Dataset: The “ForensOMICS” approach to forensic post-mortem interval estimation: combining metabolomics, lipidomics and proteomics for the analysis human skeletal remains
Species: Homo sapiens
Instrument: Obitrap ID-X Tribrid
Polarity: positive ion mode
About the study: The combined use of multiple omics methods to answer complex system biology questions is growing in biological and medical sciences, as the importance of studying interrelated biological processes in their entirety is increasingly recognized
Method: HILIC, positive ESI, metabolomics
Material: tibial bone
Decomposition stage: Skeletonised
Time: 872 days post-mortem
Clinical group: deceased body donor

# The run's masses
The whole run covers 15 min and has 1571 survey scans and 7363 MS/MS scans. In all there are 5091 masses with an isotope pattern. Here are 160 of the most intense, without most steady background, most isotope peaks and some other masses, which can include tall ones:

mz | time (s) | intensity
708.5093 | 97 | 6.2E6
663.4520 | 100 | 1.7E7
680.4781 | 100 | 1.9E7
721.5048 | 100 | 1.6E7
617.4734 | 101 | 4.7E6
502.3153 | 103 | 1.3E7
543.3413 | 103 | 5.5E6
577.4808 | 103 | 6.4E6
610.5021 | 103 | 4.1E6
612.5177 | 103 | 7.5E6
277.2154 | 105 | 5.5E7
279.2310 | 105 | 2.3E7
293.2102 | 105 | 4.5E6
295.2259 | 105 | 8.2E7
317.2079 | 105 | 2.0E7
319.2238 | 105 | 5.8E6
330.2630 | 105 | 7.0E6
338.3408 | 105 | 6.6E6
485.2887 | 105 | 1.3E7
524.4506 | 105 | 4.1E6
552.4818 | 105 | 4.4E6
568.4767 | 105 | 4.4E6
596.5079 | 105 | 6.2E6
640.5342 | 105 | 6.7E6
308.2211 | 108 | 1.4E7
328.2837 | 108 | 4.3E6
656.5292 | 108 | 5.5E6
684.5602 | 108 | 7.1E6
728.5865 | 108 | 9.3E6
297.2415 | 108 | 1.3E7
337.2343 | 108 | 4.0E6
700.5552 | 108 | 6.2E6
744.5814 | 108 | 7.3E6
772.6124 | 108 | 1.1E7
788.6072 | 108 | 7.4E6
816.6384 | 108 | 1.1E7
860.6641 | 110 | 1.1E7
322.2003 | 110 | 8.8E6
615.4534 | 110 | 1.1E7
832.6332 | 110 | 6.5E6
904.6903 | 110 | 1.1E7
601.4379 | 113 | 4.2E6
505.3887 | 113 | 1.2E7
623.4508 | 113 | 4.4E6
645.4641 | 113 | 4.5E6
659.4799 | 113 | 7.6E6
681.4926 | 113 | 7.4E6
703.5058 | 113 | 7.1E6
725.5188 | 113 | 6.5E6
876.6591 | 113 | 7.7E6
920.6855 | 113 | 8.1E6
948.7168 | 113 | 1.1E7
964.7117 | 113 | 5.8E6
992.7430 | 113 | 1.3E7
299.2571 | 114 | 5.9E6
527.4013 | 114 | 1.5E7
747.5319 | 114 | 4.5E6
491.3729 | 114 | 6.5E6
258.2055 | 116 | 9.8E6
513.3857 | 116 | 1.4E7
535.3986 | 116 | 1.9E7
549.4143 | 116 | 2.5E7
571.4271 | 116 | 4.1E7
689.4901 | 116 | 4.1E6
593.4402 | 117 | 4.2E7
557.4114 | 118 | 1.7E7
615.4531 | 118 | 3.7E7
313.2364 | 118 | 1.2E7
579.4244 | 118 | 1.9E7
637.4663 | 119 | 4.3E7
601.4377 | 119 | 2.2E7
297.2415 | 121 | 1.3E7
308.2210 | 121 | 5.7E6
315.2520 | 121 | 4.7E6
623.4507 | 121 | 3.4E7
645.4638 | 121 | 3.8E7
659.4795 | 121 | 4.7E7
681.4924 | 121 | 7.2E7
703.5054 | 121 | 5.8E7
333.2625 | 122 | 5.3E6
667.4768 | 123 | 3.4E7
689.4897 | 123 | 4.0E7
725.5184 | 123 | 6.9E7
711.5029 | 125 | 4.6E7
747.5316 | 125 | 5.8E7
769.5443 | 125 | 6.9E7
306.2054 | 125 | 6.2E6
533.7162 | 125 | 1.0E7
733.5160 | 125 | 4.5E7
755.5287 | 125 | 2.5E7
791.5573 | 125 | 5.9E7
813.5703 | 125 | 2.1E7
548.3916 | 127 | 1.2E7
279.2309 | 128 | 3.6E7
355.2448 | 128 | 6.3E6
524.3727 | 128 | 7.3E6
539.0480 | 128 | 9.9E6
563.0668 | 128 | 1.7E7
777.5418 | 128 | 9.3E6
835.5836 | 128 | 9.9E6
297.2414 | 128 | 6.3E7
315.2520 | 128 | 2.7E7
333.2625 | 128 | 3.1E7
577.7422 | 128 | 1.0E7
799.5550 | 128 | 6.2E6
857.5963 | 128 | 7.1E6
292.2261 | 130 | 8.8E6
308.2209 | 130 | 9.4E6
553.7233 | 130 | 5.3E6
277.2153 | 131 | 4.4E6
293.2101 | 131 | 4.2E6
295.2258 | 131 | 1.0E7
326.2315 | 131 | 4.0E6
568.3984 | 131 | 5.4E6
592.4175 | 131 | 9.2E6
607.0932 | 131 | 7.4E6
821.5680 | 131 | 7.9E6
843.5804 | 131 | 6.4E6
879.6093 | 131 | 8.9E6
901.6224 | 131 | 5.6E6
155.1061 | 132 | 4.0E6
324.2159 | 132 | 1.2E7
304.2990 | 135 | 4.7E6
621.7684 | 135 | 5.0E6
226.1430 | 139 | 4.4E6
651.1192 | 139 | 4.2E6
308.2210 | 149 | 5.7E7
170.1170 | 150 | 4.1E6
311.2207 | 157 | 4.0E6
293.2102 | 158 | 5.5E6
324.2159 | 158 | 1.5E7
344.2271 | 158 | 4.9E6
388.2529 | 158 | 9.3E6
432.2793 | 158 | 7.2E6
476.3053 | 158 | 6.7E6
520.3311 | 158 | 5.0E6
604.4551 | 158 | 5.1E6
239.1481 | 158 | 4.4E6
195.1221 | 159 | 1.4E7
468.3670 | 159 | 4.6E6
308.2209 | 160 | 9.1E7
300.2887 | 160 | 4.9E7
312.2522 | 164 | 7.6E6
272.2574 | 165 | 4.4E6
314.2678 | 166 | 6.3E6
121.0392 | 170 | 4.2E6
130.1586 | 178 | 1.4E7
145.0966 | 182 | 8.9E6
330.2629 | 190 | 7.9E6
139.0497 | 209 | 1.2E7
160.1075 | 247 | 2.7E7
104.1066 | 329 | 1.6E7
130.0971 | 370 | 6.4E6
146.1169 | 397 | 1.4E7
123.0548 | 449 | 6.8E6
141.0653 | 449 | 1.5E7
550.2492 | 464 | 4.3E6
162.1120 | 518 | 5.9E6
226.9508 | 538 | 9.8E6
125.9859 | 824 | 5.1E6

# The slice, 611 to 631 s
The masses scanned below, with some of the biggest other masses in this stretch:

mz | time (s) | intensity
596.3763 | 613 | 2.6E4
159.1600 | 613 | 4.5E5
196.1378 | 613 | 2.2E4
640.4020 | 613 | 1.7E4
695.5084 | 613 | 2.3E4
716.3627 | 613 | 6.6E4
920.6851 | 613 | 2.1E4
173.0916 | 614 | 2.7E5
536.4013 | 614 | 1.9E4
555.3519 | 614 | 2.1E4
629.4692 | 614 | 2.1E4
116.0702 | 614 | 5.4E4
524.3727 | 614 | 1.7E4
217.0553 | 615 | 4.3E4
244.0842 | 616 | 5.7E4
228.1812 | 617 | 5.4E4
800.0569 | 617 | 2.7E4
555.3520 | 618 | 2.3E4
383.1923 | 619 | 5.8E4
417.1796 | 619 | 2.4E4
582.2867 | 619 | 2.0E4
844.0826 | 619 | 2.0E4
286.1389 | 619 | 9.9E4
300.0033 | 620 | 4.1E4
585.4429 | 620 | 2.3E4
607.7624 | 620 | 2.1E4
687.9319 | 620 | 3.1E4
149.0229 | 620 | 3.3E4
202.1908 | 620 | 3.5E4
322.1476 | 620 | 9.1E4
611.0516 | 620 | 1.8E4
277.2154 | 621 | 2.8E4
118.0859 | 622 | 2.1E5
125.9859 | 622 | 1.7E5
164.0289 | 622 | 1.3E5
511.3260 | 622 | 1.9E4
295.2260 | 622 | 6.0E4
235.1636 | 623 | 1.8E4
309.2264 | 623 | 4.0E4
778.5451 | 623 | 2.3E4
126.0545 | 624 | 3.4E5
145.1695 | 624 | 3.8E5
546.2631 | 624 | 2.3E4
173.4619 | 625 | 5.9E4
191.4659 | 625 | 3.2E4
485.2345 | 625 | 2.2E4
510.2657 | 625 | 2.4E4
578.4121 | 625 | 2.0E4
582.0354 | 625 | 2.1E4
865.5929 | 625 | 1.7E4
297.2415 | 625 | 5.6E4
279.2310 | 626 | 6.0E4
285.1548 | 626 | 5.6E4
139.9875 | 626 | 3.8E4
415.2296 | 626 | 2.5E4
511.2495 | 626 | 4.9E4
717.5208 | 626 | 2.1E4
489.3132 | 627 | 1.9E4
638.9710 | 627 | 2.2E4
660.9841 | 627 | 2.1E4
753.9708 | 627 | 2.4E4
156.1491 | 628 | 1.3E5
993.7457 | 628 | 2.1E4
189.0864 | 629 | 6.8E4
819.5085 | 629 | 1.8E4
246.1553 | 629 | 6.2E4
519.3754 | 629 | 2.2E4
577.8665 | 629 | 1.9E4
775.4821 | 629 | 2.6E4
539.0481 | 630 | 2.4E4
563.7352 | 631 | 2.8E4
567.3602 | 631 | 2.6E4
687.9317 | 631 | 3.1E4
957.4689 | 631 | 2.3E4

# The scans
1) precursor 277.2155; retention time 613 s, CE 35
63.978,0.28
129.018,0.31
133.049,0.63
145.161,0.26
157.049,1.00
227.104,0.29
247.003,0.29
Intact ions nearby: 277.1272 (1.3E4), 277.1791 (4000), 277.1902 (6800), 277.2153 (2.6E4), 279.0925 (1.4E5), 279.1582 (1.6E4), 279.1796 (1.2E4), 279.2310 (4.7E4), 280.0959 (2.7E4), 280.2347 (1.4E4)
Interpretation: Tentative composition C18H29O2+. This ion alone may not settle the call. Some main peaks are unassigned, so the spectrum may be mixed.

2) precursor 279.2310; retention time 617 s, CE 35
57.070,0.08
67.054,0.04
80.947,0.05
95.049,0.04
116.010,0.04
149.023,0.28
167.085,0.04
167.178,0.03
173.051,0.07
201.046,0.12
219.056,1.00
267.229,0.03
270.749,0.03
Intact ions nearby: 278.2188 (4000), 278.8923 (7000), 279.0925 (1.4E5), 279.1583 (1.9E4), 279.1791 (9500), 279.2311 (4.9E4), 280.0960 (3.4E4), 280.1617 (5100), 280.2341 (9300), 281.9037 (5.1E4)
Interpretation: Ion formula C18H31O2+; adduct and structure open. A better scan would help confirm this. The spectrum may be mixed.

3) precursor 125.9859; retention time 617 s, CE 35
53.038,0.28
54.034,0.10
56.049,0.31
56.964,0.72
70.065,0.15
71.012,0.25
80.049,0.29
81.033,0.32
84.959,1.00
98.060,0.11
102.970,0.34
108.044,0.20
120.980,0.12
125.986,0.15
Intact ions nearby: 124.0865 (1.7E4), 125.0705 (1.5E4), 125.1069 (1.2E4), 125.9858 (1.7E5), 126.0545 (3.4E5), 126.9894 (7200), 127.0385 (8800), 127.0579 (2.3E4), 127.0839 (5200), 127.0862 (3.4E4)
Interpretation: Reads as calcium adduct ion (CaC3H4NO2+). The spectrum may be mixed.

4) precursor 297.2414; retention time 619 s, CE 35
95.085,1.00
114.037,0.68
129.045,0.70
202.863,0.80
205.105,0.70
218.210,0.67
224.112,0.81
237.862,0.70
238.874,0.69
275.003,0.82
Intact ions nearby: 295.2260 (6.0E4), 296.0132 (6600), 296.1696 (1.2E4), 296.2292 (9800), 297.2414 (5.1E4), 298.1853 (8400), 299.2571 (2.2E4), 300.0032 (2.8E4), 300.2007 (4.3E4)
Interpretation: Likely formula C18H32O3 ([M+H]+, ion C18H33O3+). Some main peaks are unassigned, so the spectrum may be mixed.

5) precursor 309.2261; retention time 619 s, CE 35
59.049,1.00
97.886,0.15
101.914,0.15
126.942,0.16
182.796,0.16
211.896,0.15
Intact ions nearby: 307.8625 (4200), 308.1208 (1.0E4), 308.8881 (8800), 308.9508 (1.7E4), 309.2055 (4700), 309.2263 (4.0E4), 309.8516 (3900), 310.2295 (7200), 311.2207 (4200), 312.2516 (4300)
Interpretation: [M+H]+ of C15H32O6; best candidate, uncertain: PPG (5), CC(O)COC(C)COC(C)COC(C)COC(C)CO.
Assigned peaks: 59.049: C3H7O+
Structure candidates for C15H32O6 [M+H]+, most likely first: PPG (5), CC(O)COC(C)COC(C)COC(C)COC(C)CO: 57%; not listed: 43%

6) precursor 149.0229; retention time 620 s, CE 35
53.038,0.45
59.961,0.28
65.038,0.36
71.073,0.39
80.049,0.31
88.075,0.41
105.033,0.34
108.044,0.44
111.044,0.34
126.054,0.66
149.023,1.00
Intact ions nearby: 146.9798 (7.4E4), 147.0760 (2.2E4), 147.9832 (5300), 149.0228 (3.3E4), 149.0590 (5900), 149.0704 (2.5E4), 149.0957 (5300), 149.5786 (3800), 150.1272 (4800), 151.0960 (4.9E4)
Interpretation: Ion formula C8H5O3+; adduct and structure open. A better scan would help confirm this. Some main peaks are unassigned, so the spectrum may be mixed. The spectrum may be mixed.

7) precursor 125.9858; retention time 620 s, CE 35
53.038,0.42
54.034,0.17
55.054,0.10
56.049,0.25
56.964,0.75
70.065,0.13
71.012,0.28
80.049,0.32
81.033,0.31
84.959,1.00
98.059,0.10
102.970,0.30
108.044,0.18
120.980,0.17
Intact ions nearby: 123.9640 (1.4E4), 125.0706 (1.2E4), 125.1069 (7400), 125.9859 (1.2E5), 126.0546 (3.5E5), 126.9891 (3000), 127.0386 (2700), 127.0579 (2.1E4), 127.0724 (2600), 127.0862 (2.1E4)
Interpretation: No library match. No formula scored well. The spectrum may be mixed.

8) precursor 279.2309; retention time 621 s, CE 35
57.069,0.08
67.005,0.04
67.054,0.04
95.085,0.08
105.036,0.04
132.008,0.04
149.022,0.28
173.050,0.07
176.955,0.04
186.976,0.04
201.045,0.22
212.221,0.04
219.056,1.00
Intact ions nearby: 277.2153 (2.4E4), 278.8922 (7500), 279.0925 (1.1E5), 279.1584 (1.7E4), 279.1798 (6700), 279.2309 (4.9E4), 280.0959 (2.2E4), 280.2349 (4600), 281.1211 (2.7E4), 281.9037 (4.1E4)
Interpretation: Ion formula C18H31O2+; adduct and structure open. This ion alone may not settle the call. The spectrum may be mixed.

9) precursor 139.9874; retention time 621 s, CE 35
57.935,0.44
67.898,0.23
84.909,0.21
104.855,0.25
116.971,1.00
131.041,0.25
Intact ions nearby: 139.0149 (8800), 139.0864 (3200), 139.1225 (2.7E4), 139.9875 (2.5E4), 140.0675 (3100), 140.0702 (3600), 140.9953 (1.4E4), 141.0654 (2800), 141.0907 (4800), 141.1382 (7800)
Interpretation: Reads as inorganic or metal-containing ion.

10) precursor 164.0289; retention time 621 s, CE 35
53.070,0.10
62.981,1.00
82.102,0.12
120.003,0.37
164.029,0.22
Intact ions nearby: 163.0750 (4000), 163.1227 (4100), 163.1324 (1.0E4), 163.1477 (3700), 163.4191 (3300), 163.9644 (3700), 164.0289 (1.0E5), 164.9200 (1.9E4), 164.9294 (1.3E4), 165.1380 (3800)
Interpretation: Reads as inorganic or metal-containing ion. A better scan would help confirm this.

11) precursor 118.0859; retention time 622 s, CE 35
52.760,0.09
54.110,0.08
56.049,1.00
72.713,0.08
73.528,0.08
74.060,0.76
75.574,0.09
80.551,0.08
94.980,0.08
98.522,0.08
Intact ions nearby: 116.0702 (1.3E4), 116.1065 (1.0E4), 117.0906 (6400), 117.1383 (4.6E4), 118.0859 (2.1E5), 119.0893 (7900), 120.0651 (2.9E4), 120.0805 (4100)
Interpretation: Ion formula C5H12NO2+; adduct and structure open.
Assigned peaks: 56.049: C3H6N+ (C2H6O2 lost); 74.060: C3H8NO+ (C2H4O lost)

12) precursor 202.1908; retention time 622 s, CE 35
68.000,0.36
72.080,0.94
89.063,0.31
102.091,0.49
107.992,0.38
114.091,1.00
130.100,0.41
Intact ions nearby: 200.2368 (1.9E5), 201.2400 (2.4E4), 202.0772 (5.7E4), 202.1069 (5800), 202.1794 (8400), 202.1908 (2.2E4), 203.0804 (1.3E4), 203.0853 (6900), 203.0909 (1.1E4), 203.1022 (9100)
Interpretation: Tentative composition C10H24N3O+. The call may need more than this one scan. The spectrum may be mixed.
Assigned peaks: 72.080: C4H10N+; 102.091: C5H12NO+; 114.091: C6H12NO+ (C4H12N2 lost)
Structure candidates for C10H23N3O [M+H]+, most likely first: N-[4-(4-aminobutylamino)butyl]acetamide, CC(=O)NCCCCNCCCCN: 13%; N-[3-(4-aminobutylamino)propyl]propanamide, CCC(=O)NCCCNCCCCN (in silico): 7%; not listed: 80%

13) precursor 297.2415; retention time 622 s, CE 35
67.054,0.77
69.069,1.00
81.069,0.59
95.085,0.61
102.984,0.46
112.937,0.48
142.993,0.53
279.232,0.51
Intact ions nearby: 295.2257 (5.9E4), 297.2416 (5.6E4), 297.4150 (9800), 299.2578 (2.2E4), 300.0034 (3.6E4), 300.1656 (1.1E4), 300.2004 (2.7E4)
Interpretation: Likely formula C18H32O3 ([M+H]+, ion C18H33O3+).
Assigned peaks: 67.054: C5H7+; 69.069: C5H9+; 81.069: C6H9+; 95.085: C7H11+

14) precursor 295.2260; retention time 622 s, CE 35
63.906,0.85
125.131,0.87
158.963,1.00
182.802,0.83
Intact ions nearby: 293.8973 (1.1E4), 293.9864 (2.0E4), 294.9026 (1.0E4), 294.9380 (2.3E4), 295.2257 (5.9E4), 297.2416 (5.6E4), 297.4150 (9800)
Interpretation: Tentative composition C18H31O3+. Some main peaks are unassigned, so the spectrum may be mixed.

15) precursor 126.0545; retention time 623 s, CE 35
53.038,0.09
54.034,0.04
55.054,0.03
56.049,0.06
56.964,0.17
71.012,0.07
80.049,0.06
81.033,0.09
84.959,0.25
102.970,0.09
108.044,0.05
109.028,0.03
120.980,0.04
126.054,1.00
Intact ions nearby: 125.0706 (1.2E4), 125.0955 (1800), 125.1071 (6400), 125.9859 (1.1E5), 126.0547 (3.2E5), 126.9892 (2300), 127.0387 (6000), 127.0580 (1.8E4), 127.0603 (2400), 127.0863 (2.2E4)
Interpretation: Likely formula C6H7NO2 ([M+H]+, ion C6H8NO2+).
Assigned peaks: 53.038: C4H5+ (C2H3NO2 lost); 54.034: C3H4N+ (C3H4O2 lost); 55.054: C4H7+ (C2HNO2 lost); 56.049: C3H6N+ (C3H2O2 lost); 71.012: C3H3O2+ (C3H5N lost); 80.049: C5H6N+ (CH2O2 lost); 81.033: C5H5O+ (CH3NO lost); 108.044: C6H6NO+ (H2O lost); 109.028: C6H5O2+ (NH3 lost); 126.054: C6H8NO2+ precursor
Structure candidates for C6H7NO2 [M+H]+, most likely first: 7-methyl-4H-1,4-oxazepin-5-one, CC1=CC(=O)NC=CO1: 9%; 2-methyl-4H-1,4-oxazepin-5-one, CC1=CNC(=O)C=CO1: 6%; Cc1occc(=O)c1N (in silico): 4%; 2-methyl-1,4-oxazepin-6-ol, CC1=CN=CC(O)=CO1: 3%; Cc1c(N)occc1=O (in silico): 3%; not listed: 75%

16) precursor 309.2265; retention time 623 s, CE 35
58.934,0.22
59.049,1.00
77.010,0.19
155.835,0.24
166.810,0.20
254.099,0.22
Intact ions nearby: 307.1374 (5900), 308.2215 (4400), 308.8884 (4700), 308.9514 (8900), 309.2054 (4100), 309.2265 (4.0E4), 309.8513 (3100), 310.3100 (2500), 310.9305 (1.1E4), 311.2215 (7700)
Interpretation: Tentative composition C15H33O6+. A better scan would help confirm this. Some main peaks are unassigned, so the spectrum may be mixed.

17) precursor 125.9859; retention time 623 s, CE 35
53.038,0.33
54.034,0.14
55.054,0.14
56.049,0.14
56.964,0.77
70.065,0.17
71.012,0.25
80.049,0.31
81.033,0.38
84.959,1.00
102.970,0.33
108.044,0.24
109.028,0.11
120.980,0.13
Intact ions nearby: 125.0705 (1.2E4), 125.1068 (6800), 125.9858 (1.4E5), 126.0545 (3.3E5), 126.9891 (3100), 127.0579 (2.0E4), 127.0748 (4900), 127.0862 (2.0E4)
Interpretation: Reads as calcium adduct ion (CaC3H4NO2+). The spectrum may be mixed.

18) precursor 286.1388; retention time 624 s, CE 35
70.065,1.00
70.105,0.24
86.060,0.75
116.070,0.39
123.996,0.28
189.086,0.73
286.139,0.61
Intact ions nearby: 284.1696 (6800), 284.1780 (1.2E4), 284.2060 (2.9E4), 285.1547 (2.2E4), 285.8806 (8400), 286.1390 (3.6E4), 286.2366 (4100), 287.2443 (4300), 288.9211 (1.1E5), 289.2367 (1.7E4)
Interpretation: [M+H]+ of C12H19N3O5; a weak lead is O=C(O)CNC(=O)C1CC(O)CN1C(=O)C1CCCN1 or something close to it. Likely class: Carboxylic acids and derivatives.
Assigned peaks: 70.065: C4H8N+; 86.060: C4H8NO+; 116.070: C5H10NO2+; 189.086: C7H13N2O4+ (C5H7NO lost); 286.139: C12H20N3O5+ precursor

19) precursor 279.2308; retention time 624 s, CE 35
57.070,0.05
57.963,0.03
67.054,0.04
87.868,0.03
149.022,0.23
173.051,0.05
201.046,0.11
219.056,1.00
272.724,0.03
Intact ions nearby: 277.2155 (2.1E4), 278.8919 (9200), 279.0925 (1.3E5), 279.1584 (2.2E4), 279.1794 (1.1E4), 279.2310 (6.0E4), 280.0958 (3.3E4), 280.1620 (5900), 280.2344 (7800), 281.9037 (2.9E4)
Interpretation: Ion formula C18H31O2+; adduct and structure open. This ion alone may not settle the call. Some main peaks are unassigned, so the spectrum may be mixed. The spectrum may be mixed.

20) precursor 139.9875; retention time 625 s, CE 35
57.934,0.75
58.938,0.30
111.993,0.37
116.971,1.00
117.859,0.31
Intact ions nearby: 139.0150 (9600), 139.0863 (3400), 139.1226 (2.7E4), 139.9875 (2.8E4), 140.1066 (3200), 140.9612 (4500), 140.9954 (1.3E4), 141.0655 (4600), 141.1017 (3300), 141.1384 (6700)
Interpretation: Reads as inorganic or metal-containing ion.

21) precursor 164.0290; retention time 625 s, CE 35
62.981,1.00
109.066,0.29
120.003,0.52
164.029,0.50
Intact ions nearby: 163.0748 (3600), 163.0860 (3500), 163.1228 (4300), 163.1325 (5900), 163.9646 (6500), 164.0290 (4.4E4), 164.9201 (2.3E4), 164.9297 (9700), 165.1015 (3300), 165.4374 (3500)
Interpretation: Reads as inorganic or metal-containing ion. A better scan would help confirm this.

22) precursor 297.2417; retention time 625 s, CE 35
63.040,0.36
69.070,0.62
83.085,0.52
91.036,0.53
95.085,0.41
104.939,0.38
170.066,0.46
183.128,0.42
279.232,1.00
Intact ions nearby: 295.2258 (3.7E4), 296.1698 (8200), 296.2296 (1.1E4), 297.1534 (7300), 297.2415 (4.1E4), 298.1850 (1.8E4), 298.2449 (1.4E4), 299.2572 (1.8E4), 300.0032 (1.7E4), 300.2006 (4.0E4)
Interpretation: Tentative composition C18H33O3+.

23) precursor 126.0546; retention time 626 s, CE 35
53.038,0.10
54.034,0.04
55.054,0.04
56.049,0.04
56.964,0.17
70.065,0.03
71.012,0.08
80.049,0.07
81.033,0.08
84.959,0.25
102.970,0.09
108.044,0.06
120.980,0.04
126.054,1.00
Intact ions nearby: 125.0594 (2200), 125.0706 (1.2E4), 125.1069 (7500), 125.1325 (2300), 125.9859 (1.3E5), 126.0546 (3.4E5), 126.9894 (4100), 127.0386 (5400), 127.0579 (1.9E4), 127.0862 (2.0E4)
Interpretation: Likely formula C6H7NO2 ([M+H]+, ion C6H8NO2+).

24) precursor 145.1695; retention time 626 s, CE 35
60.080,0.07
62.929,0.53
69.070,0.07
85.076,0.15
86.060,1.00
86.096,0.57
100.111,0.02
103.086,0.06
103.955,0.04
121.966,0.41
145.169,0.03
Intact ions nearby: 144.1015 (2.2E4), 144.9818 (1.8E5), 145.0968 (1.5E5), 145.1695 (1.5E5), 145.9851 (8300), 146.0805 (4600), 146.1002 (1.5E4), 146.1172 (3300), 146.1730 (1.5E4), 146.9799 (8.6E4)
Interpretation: Tentative composition C8H21N2+. Some main peaks are unassigned, so the spectrum may be mixed. The spectrum may be mixed.

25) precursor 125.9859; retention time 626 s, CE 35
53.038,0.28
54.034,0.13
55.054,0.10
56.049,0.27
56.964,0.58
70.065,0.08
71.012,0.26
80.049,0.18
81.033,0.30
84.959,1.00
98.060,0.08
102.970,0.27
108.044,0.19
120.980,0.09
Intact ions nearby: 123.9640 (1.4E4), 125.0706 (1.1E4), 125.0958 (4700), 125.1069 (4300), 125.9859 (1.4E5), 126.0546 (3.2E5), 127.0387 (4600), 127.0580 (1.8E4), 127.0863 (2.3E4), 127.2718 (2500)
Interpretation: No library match. No formula scored well. The spectrum may be mixed.

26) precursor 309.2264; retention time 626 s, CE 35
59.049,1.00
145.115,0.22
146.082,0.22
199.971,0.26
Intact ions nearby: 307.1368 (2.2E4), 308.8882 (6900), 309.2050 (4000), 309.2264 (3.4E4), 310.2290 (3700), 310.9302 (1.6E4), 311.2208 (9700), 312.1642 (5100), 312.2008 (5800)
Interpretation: [M+H]+ of C15H32O6; best candidate, uncertain: PPG (5), CC(O)COC(C)COC(C)COC(C)COC(C)CO. A better scan would help confirm this.
Assigned peaks: 59.049: C3H7O+
Structure candidates for C15H32O6 [M+H]+, most likely first: PPG (5), CC(O)COC(C)COC(C)COC(C)COC(C)CO: 54%; 1,2,3-Tris((1-ethoxy)ethoxy)propane, CCOC(C)OCC(COC(C)OCC)OC(C)OCC: 4%; not listed: 42%

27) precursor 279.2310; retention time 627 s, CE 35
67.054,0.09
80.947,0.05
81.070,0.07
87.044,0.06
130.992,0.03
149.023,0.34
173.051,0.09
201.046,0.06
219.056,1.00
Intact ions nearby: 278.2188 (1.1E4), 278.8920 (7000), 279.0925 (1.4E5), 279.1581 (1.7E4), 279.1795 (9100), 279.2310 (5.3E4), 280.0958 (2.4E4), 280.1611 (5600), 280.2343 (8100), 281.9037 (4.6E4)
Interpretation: Tentative composition C18H31O2+. This ion alone may not settle the call. The spectrum may be mixed.

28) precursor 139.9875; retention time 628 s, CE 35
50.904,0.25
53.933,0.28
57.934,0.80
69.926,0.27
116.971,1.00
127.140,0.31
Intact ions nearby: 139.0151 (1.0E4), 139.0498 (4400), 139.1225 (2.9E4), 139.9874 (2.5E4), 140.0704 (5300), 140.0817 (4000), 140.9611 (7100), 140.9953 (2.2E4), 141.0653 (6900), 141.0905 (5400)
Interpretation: Reads as inorganic or metal-containing ion.

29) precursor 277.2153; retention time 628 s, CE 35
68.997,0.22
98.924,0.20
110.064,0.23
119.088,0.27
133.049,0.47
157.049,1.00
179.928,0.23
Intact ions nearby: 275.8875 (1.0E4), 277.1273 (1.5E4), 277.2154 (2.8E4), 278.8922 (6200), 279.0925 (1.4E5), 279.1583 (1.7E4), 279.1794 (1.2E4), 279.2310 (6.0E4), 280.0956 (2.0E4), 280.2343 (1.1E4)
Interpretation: Tentative composition C18H29O2+. May be an in-source fragment. Some main peaks are unassigned, so the spectrum may be mixed.

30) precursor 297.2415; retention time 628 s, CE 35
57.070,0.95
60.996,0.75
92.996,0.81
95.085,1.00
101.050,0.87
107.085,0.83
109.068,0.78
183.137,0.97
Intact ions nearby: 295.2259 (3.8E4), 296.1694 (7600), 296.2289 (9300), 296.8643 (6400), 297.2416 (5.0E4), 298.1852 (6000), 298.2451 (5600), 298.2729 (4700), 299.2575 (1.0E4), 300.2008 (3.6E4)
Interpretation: Tentative composition C18H33O3+.
Assigned peaks: 57.070: C4H9+; 95.085: C7H11+; 107.085: C8H11+; 183.137: C11H19O2+
Structure candidates for C18H32O3 [M+H]+, most likely first: CC(COC(=O)C(C)(C)C)C1CCC2C(O)CCCC12C: 27%; CC(C)CC(=O)OCC(C)C1CCC2C(O)CCCC12C: 7%; not listed: 66%

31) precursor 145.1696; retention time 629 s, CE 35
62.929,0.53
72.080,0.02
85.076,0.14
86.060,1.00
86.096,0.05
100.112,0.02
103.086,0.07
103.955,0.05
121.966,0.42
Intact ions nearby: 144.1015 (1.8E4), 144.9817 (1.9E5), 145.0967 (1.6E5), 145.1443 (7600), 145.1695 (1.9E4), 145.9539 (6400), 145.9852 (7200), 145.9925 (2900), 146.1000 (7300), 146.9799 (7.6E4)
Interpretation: Tentative composition C8H21N2+. Some main peaks are unassigned, so the spectrum may be mixed. The spectrum may be mixed.

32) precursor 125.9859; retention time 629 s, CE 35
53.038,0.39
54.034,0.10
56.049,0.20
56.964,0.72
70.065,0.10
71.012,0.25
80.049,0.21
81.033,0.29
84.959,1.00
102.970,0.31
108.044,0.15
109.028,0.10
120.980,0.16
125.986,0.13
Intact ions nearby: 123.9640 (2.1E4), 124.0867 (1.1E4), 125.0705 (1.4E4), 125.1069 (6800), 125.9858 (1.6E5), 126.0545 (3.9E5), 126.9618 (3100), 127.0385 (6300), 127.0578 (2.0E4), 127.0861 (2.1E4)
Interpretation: Reads as calcium adduct ion (CaC3H4NO2+). The spectrum may be mixed.

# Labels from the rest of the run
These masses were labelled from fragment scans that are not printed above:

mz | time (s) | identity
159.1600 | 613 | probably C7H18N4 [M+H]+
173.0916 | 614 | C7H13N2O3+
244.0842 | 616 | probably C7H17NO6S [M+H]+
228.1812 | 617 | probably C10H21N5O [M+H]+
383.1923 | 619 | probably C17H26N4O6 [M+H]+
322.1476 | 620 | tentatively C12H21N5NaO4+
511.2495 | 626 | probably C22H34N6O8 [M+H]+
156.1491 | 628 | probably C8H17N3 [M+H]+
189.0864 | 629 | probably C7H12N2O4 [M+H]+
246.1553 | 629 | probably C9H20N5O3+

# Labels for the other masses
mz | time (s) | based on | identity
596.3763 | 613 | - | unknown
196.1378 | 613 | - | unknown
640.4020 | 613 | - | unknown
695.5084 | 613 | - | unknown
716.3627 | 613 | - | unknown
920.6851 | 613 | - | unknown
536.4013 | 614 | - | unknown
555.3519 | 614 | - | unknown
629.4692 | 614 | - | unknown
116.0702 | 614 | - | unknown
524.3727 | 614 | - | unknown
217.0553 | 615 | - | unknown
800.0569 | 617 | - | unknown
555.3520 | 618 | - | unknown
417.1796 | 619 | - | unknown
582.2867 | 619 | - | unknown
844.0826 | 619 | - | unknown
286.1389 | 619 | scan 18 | tentatively O=C(O)CNC(=O)C1CC(O)CN1C(=O)C1CCCN1 or an isomer, C12H19N3O5 [M+H]+
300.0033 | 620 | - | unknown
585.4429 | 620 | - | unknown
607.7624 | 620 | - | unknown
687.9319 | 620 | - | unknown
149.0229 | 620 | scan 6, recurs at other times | probably C8H5O3+ (the spectrum may be mixed) (perhaps background, or a peak's tail)
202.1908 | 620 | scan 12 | tentatively C10H24N3O+ (the spectrum may be mixed)
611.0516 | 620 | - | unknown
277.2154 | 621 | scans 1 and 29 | tentatively C18H29O2+ (the spectrum may be mixed)
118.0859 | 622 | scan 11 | C5H12NO2+
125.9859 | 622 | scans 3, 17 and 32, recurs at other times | probably a calcium adduct ion (perhaps background, or a peak's tail)
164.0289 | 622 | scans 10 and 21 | probably an inorganic or metal-containing ion
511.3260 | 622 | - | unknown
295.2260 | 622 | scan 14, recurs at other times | tentatively C18H31O3+ (the spectrum may be mixed) (perhaps background, or a peak's tail)
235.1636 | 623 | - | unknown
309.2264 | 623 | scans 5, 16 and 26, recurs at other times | tentatively PPG (5), C15H32O6 [M+H]+, usually a lab contaminant (perhaps background, or a peak's tail)
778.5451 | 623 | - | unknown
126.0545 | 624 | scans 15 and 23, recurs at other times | probably C6H7NO2 [M+H]+ (perhaps background, or a peak's tail)
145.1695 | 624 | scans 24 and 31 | tentatively C8H21N2+ (the spectrum may be mixed)
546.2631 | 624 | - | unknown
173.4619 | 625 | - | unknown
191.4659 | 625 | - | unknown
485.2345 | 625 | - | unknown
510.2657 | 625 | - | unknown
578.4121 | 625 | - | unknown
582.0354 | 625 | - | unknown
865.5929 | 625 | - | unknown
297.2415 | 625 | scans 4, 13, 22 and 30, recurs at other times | probably C18H32O3 [M+H]+ (the spectrum may be mixed) (perhaps background, or a peak's tail)
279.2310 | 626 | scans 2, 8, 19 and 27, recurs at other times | probably C18H31O2+ (the spectrum may be mixed) (perhaps background, or a peak's tail)
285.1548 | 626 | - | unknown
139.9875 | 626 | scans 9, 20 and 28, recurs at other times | probably an inorganic or metal-containing ion (perhaps background, or a peak's tail)
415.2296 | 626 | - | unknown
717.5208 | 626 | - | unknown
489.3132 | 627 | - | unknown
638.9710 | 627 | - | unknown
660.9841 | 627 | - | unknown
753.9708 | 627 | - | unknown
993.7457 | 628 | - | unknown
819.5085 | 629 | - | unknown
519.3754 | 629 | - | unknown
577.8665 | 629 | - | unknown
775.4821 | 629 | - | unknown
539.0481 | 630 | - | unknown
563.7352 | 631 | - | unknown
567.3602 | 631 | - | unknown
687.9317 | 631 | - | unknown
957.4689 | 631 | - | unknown